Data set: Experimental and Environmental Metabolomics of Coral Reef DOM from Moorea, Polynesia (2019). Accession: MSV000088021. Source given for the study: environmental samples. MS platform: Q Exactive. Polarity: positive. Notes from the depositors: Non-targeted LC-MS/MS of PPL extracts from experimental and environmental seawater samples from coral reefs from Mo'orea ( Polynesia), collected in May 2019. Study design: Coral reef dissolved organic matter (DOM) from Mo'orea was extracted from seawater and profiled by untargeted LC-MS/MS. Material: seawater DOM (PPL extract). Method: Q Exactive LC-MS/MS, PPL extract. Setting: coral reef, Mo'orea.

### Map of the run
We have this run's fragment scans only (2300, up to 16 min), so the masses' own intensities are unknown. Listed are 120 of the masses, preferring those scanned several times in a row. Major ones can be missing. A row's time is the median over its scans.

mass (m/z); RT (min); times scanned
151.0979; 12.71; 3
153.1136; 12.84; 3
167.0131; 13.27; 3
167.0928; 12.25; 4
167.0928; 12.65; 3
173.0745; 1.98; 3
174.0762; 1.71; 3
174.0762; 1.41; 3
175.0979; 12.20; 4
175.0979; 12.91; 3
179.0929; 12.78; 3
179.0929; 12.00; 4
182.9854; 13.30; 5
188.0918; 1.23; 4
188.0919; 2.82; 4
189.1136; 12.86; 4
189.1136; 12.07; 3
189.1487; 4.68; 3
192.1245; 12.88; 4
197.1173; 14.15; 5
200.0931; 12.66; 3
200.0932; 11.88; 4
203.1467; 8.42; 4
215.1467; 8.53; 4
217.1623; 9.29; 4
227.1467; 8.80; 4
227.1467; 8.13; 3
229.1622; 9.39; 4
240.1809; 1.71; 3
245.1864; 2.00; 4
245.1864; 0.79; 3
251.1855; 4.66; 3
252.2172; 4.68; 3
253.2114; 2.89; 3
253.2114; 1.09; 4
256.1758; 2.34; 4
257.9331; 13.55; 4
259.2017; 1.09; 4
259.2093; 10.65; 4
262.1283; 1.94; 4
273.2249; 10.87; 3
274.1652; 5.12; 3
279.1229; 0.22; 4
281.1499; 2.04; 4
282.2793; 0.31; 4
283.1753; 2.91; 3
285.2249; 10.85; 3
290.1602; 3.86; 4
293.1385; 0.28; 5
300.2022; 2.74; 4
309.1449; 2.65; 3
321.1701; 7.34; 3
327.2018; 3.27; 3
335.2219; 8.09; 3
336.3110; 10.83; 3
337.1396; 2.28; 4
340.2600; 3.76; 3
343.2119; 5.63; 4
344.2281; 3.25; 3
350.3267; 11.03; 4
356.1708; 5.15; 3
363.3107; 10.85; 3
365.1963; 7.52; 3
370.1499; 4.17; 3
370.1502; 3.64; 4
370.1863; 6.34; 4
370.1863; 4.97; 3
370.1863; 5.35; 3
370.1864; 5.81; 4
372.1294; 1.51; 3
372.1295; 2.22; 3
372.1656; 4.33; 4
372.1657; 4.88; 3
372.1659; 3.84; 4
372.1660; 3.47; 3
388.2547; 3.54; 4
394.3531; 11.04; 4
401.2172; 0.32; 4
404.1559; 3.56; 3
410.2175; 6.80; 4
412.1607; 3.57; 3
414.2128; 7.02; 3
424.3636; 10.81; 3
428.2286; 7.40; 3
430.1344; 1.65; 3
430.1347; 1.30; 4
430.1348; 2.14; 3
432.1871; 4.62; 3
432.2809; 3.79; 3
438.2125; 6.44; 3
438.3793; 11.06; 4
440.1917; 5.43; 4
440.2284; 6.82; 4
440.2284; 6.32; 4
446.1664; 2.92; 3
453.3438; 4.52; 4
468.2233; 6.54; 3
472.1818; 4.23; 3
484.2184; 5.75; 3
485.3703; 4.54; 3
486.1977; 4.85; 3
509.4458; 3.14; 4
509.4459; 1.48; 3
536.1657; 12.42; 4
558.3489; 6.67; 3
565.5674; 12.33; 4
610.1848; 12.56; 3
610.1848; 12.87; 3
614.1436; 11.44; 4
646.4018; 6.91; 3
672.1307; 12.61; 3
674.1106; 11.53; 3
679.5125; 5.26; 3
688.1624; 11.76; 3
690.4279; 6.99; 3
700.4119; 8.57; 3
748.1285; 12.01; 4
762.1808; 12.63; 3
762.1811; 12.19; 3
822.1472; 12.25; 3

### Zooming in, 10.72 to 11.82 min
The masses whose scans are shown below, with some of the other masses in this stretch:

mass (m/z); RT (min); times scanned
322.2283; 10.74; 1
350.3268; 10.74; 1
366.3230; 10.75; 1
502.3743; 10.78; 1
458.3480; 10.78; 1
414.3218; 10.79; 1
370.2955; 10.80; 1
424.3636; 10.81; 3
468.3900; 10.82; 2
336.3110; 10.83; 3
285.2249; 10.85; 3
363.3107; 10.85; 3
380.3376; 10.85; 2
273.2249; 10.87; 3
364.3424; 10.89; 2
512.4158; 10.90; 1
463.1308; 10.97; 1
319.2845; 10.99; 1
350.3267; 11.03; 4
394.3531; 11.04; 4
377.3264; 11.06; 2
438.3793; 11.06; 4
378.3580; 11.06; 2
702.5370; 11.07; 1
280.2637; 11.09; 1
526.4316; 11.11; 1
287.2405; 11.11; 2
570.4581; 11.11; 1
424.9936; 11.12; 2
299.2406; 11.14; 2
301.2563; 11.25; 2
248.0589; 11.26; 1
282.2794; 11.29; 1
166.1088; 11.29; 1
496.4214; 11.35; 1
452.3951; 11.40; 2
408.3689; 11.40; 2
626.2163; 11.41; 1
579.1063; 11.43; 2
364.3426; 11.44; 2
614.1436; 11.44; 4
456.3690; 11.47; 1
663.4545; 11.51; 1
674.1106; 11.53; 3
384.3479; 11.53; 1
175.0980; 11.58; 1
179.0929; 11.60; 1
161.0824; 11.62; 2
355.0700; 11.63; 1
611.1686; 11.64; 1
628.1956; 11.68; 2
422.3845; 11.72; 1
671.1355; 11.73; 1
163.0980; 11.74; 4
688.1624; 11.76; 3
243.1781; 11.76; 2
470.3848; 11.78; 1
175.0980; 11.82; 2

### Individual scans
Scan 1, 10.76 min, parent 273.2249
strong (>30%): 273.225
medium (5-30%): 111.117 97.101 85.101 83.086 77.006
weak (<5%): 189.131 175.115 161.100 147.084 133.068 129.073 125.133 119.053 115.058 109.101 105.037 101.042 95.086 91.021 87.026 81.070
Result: Likely formula C16H32OS ([M+H]+, ion C16H33OS+).
Fragment ions: 77.006: C2H5OS+; 81.070: C6H9+; 83.086: C6H11+; 85.101: C6H13+; 87.026: C4H7S+; 91.021: C3H7OS+; 95.086: C7H11+; 97.101: C7H13+; 101.042: C5H9S+; 105.037: C4H9OS+; 109.101: C8H13+; 111.117: C8H15+; 115.058: C6H11S+; 119.053: C5H11OS+; 125.133: C9H17+; 129.073: C7H13S+; 133.068: C6H13OS+; 147.084: C7H15OS+; 161.100: C8H17OS+; 175.115: C9H19OS+; 189.131: C10H21OS+; 273.225: C16H33OS+ (precursor)

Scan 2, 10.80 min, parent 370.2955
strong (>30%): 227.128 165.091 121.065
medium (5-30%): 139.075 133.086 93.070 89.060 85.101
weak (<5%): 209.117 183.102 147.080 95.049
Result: Likely formula C21H36O4 ([M+NH4]+, ion C21H40NO4+). Likely class: Phenol ethers.
Fragment ions: 85.101: C6H13+; 93.070: C7H9+; 95.049: C6H7O+; 121.065: C8H9O+; 139.075: C8H11O2+; 147.080: C10H11O+; 165.091: C10H13O2+; 227.128: C12H19O4+
Possible structures for C21H36O4 [M+NH4]+ (probability): 29% CCCCCCC(C)(C)c1ccc(OCCOCCOCCO)cc1; 71% not listed

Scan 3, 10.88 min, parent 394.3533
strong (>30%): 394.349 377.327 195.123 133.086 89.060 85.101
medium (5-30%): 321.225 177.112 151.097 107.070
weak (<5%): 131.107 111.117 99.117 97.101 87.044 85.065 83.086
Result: Likely formula C21H44O5 ([M+NH4]+, ion C21H48NO5+). Likely class: Organooxygen compounds.
Fragment ions: 85.101: C6H13+; 107.070: C4H11O3+; 131.107: C7H15O2+; 151.097: C6H15O4+; 195.123: C8H19O5+; 377.327: C21H45O5+; 394.349: C21H48NO5+ (precursor)
Possible structures for C21H44O5 [M+NH4]+ (probability): 39% 2-[2-[2-(2-tridecoxyethoxy)ethoxy]ethoxy]ethanol, CCCCCCCCCCCCCOCCOCCOCCOCCO; 11% 2-[2-[2-[2-(11-methyldodecoxy)ethoxy]ethoxy]ethoxy]ethanol, CC(C)CCCCCCCCCCOCCOCCOCCOCCO; 3% CCCCCCCCCC(C)CCOCCOCCOCCOCCO (in silico); 47% not listed

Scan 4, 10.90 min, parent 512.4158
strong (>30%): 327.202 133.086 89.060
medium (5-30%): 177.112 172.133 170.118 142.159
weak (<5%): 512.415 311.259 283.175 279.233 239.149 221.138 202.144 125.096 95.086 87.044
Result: Likely formula C26H54O8 ([M+NH4]+, ion C26H58NO8+). Likely class: Organooxygen compounds.
Fragment ions: 89.060: C4H9O2+; 133.086: C6H13O3+; 170.118: C9H16NO2+; 172.133: C9H18NO2+; 177.112: C8H17O4+; 202.144: C10H20NO3+; 239.149: C10H23O6+; 283.175: C12H27O7+; 327.202: C14H31O8+; 512.415: C26H58NO8+ (precursor)

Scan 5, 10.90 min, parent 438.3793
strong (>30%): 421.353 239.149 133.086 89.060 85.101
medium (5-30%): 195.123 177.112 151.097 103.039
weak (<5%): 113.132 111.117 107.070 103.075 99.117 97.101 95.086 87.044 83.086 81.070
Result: Likely formula C23H48O6 ([M+NH4]+, ion C23H52NO6+). Likely class: Organooxygen compounds.
Fragment ions: 85.101: C6H13+; 103.039: C4H7O3+; 151.097: C6H15O4+; 195.123: C8H19O5+; 239.149: C10H23O6+; 421.353: C23H49O6+

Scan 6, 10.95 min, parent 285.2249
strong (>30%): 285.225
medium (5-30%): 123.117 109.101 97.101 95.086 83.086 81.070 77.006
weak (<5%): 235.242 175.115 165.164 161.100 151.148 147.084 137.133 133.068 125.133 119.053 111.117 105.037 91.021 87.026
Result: Likely formula C17H32OS ([M+H]+, ion C17H33OS+).
Fragment ions: 77.006: C2H5OS+; 81.070: C6H9+; 83.086: C6H11+; 87.026: C4H7S+; 91.021: C3H7OS+; 95.086: C7H11+; 97.101: C7H13+; 105.037: C4H9OS+; 109.101: C8H13+; 111.117: C8H15+; 119.053: C5H11OS+; 123.117: C9H15+; 125.133: C9H17+; 133.068: C6H13OS+; 137.133: C10H17+; 147.084: C7H15OS+; 151.148: C11H19+; 161.100: C8H17OS+; 165.164: C12H21+; 175.115: C9H19OS+; 235.242: C17H31+; 285.225: C17H33OS+ (precursor)

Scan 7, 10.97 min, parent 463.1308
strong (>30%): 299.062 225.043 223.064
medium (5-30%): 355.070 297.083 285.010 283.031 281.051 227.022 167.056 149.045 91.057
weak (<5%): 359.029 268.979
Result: [M+H-2H2O]+ of C23H25F3N2O5S; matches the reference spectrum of CC1CN(c2ccc(OC(F)(F)F)cc2)CC(C)N1S(=O)(=O)c1cccc2c1CC(C(=O)O)C2.
Fragment ions: 91.057: C4H11S+; 283.031: C15H9NO3S+•; 297.083: C20H10FN2+; 299.062: C16H13NO3S+•; 355.070: C19H10F3N2O2+

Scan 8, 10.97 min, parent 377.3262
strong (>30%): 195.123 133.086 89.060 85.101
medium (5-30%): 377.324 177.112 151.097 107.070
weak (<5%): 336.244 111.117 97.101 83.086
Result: Comes out with scan 3, and together they fit one molecule, C21H44O5, as [M+NH4]+ there and [M+H]+ here. The ion is then C21H45O5+.
Fragment ions: 85.101: C6H13+; 107.070: C4H11O3+; 151.097: C6H15O4+; 195.123: C8H19O5+; 377.324: C21H45O5+ (precursor)

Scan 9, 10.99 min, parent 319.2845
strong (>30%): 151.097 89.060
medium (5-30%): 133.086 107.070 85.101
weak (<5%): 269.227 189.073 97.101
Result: [M+H]+ of C18H38O4. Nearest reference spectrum Triethylene Glycol Monododecyl Ether, CCCCCCCCCCCCOCCOCCOCCO; the fit is partial, so an isomer is as likely. Chain isomers are possible.
Fragment ions: 85.101: C6H13+; 97.101: C7H13+; 107.070: C4H11O3+; 151.097: C6H15O4+

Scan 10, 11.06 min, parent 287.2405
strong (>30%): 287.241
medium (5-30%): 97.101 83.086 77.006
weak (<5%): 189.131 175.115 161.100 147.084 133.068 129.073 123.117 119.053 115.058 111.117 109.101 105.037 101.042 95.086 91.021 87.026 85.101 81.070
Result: Likely formula C17H34OS ([M+H]+, ion C17H35OS+).
Fragment ions: 77.006: C2H5OS+; 81.070: C6H9+; 83.086: C6H11+; 85.101: C6H13+; 87.026: C4H7S+; 91.021: C3H7OS+; 95.086: C7H11+; 97.101: C7H13+; 101.042: C5H9S+; 105.037: C4H9OS+; 109.101: C8H13+; 111.117: C8H15+; 115.058: C6H11S+; 119.053: C5H11OS+; 123.117: C9H15+; 129.073: C7H13S+; 133.068: C6H13OS+; 147.084: C7H15OS+; 161.100: C8H17OS+; 175.115: C9H19OS+; 189.131: C10H21OS+; 287.241: C17H35OS+ (precursor)

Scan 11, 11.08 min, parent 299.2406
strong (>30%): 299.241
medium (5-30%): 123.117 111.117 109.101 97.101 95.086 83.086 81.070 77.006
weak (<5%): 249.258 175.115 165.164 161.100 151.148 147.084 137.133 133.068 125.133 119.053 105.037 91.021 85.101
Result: Likely formula C18H34OS ([M+H]+, ion C18H35OS+).
Fragment ions: 77.006: C2H5OS+; 81.070: C6H9+; 83.086: C6H11+; 85.101: C6H13+; 91.021: C3H7OS+; 95.086: C7H11+; 97.101: C7H13+; 105.037: C4H9OS+; 109.101: C8H13+; 111.117: C8H15+; 119.053: C5H11OS+; 123.117: C9H15+; 125.133: C9H17+; 133.068: C6H13OS+; 137.133: C10H17+; 147.084: C7H15OS+; 151.148: C11H19+; 161.100: C8H17OS+; 165.164: C12H21+; 175.115: C9H19OS+; 249.258: C18H33+; 299.241: C18H35OS+ (precursor)

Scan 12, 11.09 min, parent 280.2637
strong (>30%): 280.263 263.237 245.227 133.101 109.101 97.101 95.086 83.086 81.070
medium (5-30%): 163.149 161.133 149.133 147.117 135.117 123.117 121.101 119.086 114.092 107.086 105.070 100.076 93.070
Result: Ion formula C18H34NO+; adduct and structure open. Likely class: Fatty Acyls.
Fragment ions: 81.070: C6H9+; 83.086: C6H11+; 93.070: C7H9+; 95.086: C7H11+; 97.101: C7H13+; 100.076: C5H10NO+; 105.070: C8H9+; 107.086: C8H11+; 109.101: C8H13+; 114.092: C6H12NO+; 119.086: C9H11+; 121.101: C9H13+; 123.117: C9H15+; 133.101: C10H13+; 135.117: C10H15+; 147.117: C11H15+; 149.133: C11H17+; 163.149: C12H19+; 245.227: C18H29+; 263.237: C18H31O+; 280.263: C18H34NO+ (precursor)

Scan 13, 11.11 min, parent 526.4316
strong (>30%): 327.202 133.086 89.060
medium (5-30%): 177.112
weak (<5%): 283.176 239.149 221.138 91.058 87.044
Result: Likely formula C27H56O8 ([M+NH4]+, ion C27H60NO8+). Likely class: Organooxygen compounds.
Fragment ions: 239.149: C10H23O6+; 327.202: C14H31O8+
Possible structures for C27H56O8 [M+NH4]+ (probability): 19% CCCCCCCCCCCCCOCCOCCOCCOCCOCCOCCOCCO; 10% CCCCCCCCCCCC(C)OCCOCCOCCOCCOCCOCCOCCO (in silico); 71% not listed

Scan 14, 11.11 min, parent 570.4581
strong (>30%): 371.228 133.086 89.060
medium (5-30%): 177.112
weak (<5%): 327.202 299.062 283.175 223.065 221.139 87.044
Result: Likely formula C29H60O9 ([M+NH4]+, ion C29H64NO9+). Likely class: Organooxygen compounds.
Fragment ions: 87.044: C4H7O2+; 89.060: C4H9O2+; 133.086: C6H13O3+; 177.112: C8H17O4+; 371.228: C16H35O9+
Possible structures for C29H60O9 [M+NH4]+ (probability): 26% CCCCCCCCCCCC(C)OCCOCCOCCOCCOCCOCCOCCOCCO; 14% CCCCCCCCCCCCCOCCOCCOCCOCCOCCOCCOCCOCCO; 4% CCCCCCCCCCC(CC)OCCOCCOCCOCCOCCOCCOCCOCCO (in silico); 3% CCCCCCC(CCCCCC)OCCOCCOCCOCCOCCOCCOCCOCCO (in silico); 53% not listed

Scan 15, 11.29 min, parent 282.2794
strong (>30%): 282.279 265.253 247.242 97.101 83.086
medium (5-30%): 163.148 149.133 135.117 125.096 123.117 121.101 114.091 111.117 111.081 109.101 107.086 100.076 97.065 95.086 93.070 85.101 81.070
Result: FA 18:1 amide, C18H35NO, [M+H]+ (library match). Class: fatty acid amide.
Fragment ions: 81.070: C6H9+; 83.086: C6H11+; 85.101: C6H13+; 93.070: C7H9+; 95.086: C7H11+; 97.065: C6H9O+; 97.101: C7H13+; 100.076: C5H10NO+; 107.086: C8H11+; 109.101: C8H13+; 111.081: C7H11O+; 111.117: C8H15+; 114.091: C6H12NO+; 121.101: C9H13+; 123.117: C9H15+; 125.096: C8H13O+; 135.117: C10H15+; 149.133: C11H17+; 247.242: C18H31+; 265.253: C18H33O+; 282.279: C18H36NO+ (precursor)

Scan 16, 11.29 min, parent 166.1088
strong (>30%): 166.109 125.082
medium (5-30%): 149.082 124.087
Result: Ion formula C7H12N5+; adduct and structure open.
Fragment ions: 124.087: C6H10N3+; 125.082: C5H9N4+; 149.082: C7H9N4+; 166.109: C7H12N5+ (precursor)

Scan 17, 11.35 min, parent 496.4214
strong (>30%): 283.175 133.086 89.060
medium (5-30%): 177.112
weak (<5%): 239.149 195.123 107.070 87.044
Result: Likely formula C26H54O7 ([M+NH4]+, ion C26H58NO7+). Likely class: Organooxygen compounds.
Fragment ions: 195.123: C8H19O5+; 283.175: C12H27O7+

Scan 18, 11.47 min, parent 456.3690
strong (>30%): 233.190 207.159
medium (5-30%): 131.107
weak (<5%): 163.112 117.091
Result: Best ion formula, uncertain: C26H50NO5+. Likely class: Benzene and substituted derivatives.
Fragment ions: 131.107: C7H15O2+; 207.159: C10H23O4+; 233.190: C16H25O+

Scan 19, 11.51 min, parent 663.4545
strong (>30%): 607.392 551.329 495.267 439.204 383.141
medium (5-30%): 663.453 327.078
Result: C42H63O4P, seen as [M+H]+. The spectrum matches Tris(2,4-di-tert-butylphenyl)phosphate, CC(C)(C)c1ccc(OP(=O)(Oc2ccc(C(C)(C)C)cc2C(C)(C)C)Oc2ccc(C(C)(C)C)cc2C(C)(C)C)c(C(C)(C)C)c1 (MSI level 2). Compound class: Organic acids and derivatives / Organic phosphoric acids and derivatives.
Fragment ions: 383.141: C22H24O4P+; 439.204: C26H32O4P+; 495.267: C30H40O4P+; 551.329: C34H48O4P+; 607.392: C38H56O4P+; 663.453: C42H64O4P+ (precursor)

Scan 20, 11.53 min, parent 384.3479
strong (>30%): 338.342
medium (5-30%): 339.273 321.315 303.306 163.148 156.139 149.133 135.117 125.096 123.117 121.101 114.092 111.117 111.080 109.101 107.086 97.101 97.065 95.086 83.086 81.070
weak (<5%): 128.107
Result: Likely formula C23H45NO3 ([M+H]+, ion C23H46NO3+).
Fragment ions: 81.070: C6H9+; 83.086: C6H11+; 95.086: C7H11+; 97.065: C6H9O+; 97.101: C7H13+; 107.086: C8H11+; 109.101: C8H13+; 111.080: C7H11O+; 111.117: C8H15+; 114.092: C6H12NO+; 121.101: C9H13+; 123.117: C9H15+; 125.096: C8H13O+; 128.107: C7H14NO+; 135.117: C10H15+; 149.133: C11H17+; 156.139: C9H18NO+; 163.148: C12H19+; 303.306: C22H39+; 321.315: C22H41O+; 338.342: C22H44NO+
Possible structures for C23H45NO3 [M+H]+ (probability): 14% 23-amino-23-oxotricosanoic acid, NC(=O)CCCCCCCCCCCCCCCCCCCCCC(=O)O; 86% not listed

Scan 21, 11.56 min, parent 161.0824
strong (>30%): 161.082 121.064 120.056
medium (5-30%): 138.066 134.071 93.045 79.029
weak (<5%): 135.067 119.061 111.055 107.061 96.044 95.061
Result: Ion formula C8H9N4+; adduct and structure open.
Fragment ions: 79.029: C4H3N2+; 93.045: C5H5N2+; 120.056: C6H6N3+; 121.064: C6H7N3+•; 134.071: C7H8N3+; 161.082: C8H9N4+ (precursor)

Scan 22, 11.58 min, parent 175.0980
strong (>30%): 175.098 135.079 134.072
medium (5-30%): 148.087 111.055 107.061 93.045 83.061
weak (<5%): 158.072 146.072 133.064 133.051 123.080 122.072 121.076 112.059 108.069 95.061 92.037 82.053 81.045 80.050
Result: Ion formula C9H11N4+; adduct and structure open.
Fragment ions: 80.050: C5H6N+; 83.061: C4H7N2+; 93.045: C5H5N2+; 95.061: C5H7N2+; 107.061: C6H7N2+; 121.076: C7H9N2+; 122.072: C6H8N3+; 134.072: C7H8N3+; 135.079: C7H9N3+•; 148.087: C8H10N3+; 158.072: C9H8N3+; 175.098: C9H11N4+ (precursor)

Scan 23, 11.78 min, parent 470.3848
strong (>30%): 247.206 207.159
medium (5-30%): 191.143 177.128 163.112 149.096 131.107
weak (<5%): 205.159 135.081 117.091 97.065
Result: Best ion formula, uncertain: C27H52NO5+. Another ion of the same compound would help confirm this.
Fragment ions: 131.107: C7H15O2+; 149.096: C10H13O+; 163.112: C11H15O+; 177.128: C12H17O+; 191.143: C13H19O+; 207.159: C10H23O4+; 247.206: C17H27O+

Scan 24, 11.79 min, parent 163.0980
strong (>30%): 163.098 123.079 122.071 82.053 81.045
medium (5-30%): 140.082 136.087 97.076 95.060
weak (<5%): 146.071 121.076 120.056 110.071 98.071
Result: Ion formula C8H11N4+; adduct and structure open.
Fragment ions: 81.045: C4H5N2+; 95.060: C5H7N2+; 97.076: C5H9N2+; 121.076: C7H9N2+; 122.071: C6H8N3+; 123.079: C6H9N3+•; 136.087: C7H10N3+; 163.098: C8H11N4+ (precursor)

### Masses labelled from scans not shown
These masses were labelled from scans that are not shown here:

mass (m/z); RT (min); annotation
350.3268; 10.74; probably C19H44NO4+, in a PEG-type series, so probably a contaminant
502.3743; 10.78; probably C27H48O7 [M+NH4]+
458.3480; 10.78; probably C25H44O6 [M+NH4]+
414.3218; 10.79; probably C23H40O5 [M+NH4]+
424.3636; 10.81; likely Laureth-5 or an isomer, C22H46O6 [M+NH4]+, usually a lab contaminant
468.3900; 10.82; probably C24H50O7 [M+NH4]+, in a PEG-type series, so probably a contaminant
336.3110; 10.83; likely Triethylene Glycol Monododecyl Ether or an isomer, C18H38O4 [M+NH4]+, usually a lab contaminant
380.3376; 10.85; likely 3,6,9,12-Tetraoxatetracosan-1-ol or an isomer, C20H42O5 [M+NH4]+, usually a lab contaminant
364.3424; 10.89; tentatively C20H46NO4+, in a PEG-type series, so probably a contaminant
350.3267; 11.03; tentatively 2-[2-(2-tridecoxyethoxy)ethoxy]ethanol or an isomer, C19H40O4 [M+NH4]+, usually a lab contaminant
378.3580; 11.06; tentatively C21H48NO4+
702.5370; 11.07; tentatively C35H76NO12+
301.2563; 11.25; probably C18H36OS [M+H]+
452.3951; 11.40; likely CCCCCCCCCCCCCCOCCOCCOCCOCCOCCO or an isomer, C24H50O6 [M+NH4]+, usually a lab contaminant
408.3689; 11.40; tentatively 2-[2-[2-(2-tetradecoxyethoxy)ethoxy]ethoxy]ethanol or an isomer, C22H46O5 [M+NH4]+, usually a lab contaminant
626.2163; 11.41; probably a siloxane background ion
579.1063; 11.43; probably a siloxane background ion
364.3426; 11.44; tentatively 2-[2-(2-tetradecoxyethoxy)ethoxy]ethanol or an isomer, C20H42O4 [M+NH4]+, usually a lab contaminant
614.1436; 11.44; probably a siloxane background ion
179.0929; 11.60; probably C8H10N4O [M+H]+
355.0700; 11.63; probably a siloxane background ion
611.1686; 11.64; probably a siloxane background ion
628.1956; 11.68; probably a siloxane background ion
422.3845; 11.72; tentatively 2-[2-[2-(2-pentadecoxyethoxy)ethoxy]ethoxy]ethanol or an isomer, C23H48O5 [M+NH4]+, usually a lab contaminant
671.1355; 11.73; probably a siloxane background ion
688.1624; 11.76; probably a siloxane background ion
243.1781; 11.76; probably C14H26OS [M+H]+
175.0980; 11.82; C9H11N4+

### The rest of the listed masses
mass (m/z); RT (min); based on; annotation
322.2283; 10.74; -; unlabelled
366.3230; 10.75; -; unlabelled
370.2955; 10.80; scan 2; probably C21H36O4 [M+NH4]+
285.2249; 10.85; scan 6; probably C17H32OS [M+H]+
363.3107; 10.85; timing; probably [M+H]+ of the molecule that gives 380.3376 (likely 3,6,9,12-Tetraoxatetracosan-1-ol or an isomer), usually a lab contaminant
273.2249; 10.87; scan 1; probably C16H32OS [M+H]+
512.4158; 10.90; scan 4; probably C26H54O8 [M+NH4]+, in a PEG-type series, so probably a contaminant
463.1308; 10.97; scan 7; putatively CC1CN(c2ccc(OC(F)(F)F)cc2)CC(C)N1S(=O)(=O)c1cccc2c1CC(C(=O)O)C2, C23H25F3N2O5S [M+H-2H2O]+
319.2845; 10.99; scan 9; tentatively Triethylene Glycol Monododecyl Ether or an isomer, C18H38O4 [M+H]+, usually a lab contaminant
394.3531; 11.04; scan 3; probably C21H44O5 [M+NH4]+, in a PEG-type series, so probably a contaminant
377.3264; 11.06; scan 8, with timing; probably [M+H]+ of the molecule that gives 394.3531 (C21H44O5), in a PEG-type series, so probably a contaminant
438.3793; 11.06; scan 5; probably C23H48O6 [M+NH4]+, in a PEG-type series, so probably a contaminant
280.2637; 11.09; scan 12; C18H34NO+
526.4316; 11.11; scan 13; probably C27H56O8 [M+NH4]+, in a PEG-type series, so probably a contaminant
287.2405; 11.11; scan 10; probably C17H34OS [M+H]+
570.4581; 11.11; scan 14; probably C29H60O9 [M+NH4]+, in a PEG-type series, so probably a contaminant
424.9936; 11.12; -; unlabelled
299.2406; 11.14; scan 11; probably C18H34OS [M+H]+
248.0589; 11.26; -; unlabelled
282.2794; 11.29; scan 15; putatively FA 18:1 amide, C18H35NO [M+H]+, usually a lab contaminant
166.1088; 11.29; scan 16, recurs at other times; C7H12N5+ (perhaps background, or a peak's tail)
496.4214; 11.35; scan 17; probably C26H54O7 [M+NH4]+, in a PEG-type series, so probably a contaminant
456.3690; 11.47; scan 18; tentatively C26H50NO5+
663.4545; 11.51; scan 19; putatively Tris(2,4-di-tert-butylphenyl)phosphate, C42H63O4P [M+H]+, usually a lab contaminant
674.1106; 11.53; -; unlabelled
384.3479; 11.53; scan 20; probably C23H45NO3 [M+H]+
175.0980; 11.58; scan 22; C9H11N4+
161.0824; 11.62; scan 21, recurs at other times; C8H9N4+ (perhaps background, or a peak's tail)
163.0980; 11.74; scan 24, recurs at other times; C8H11N4+ (perhaps background, or a peak's tail)
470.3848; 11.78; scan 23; tentatively C27H52NO5+

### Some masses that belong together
- At 10.85 min, 2 masses probably come from one molecule, likely 3,6,9,12-Tetraoxatetracosan-1-ol or an isomer (C20H42O5), usually a lab contaminant: 380.3376 [M+NH4]+ and 363.3107 [M+H]+.
- At 11.04 min, 2 masses probably come from one molecule, C21H44O5, in a PEG-type series, so probably a contaminant: 394.3531 [M+NH4]+ and 377.3264 [M+H]+.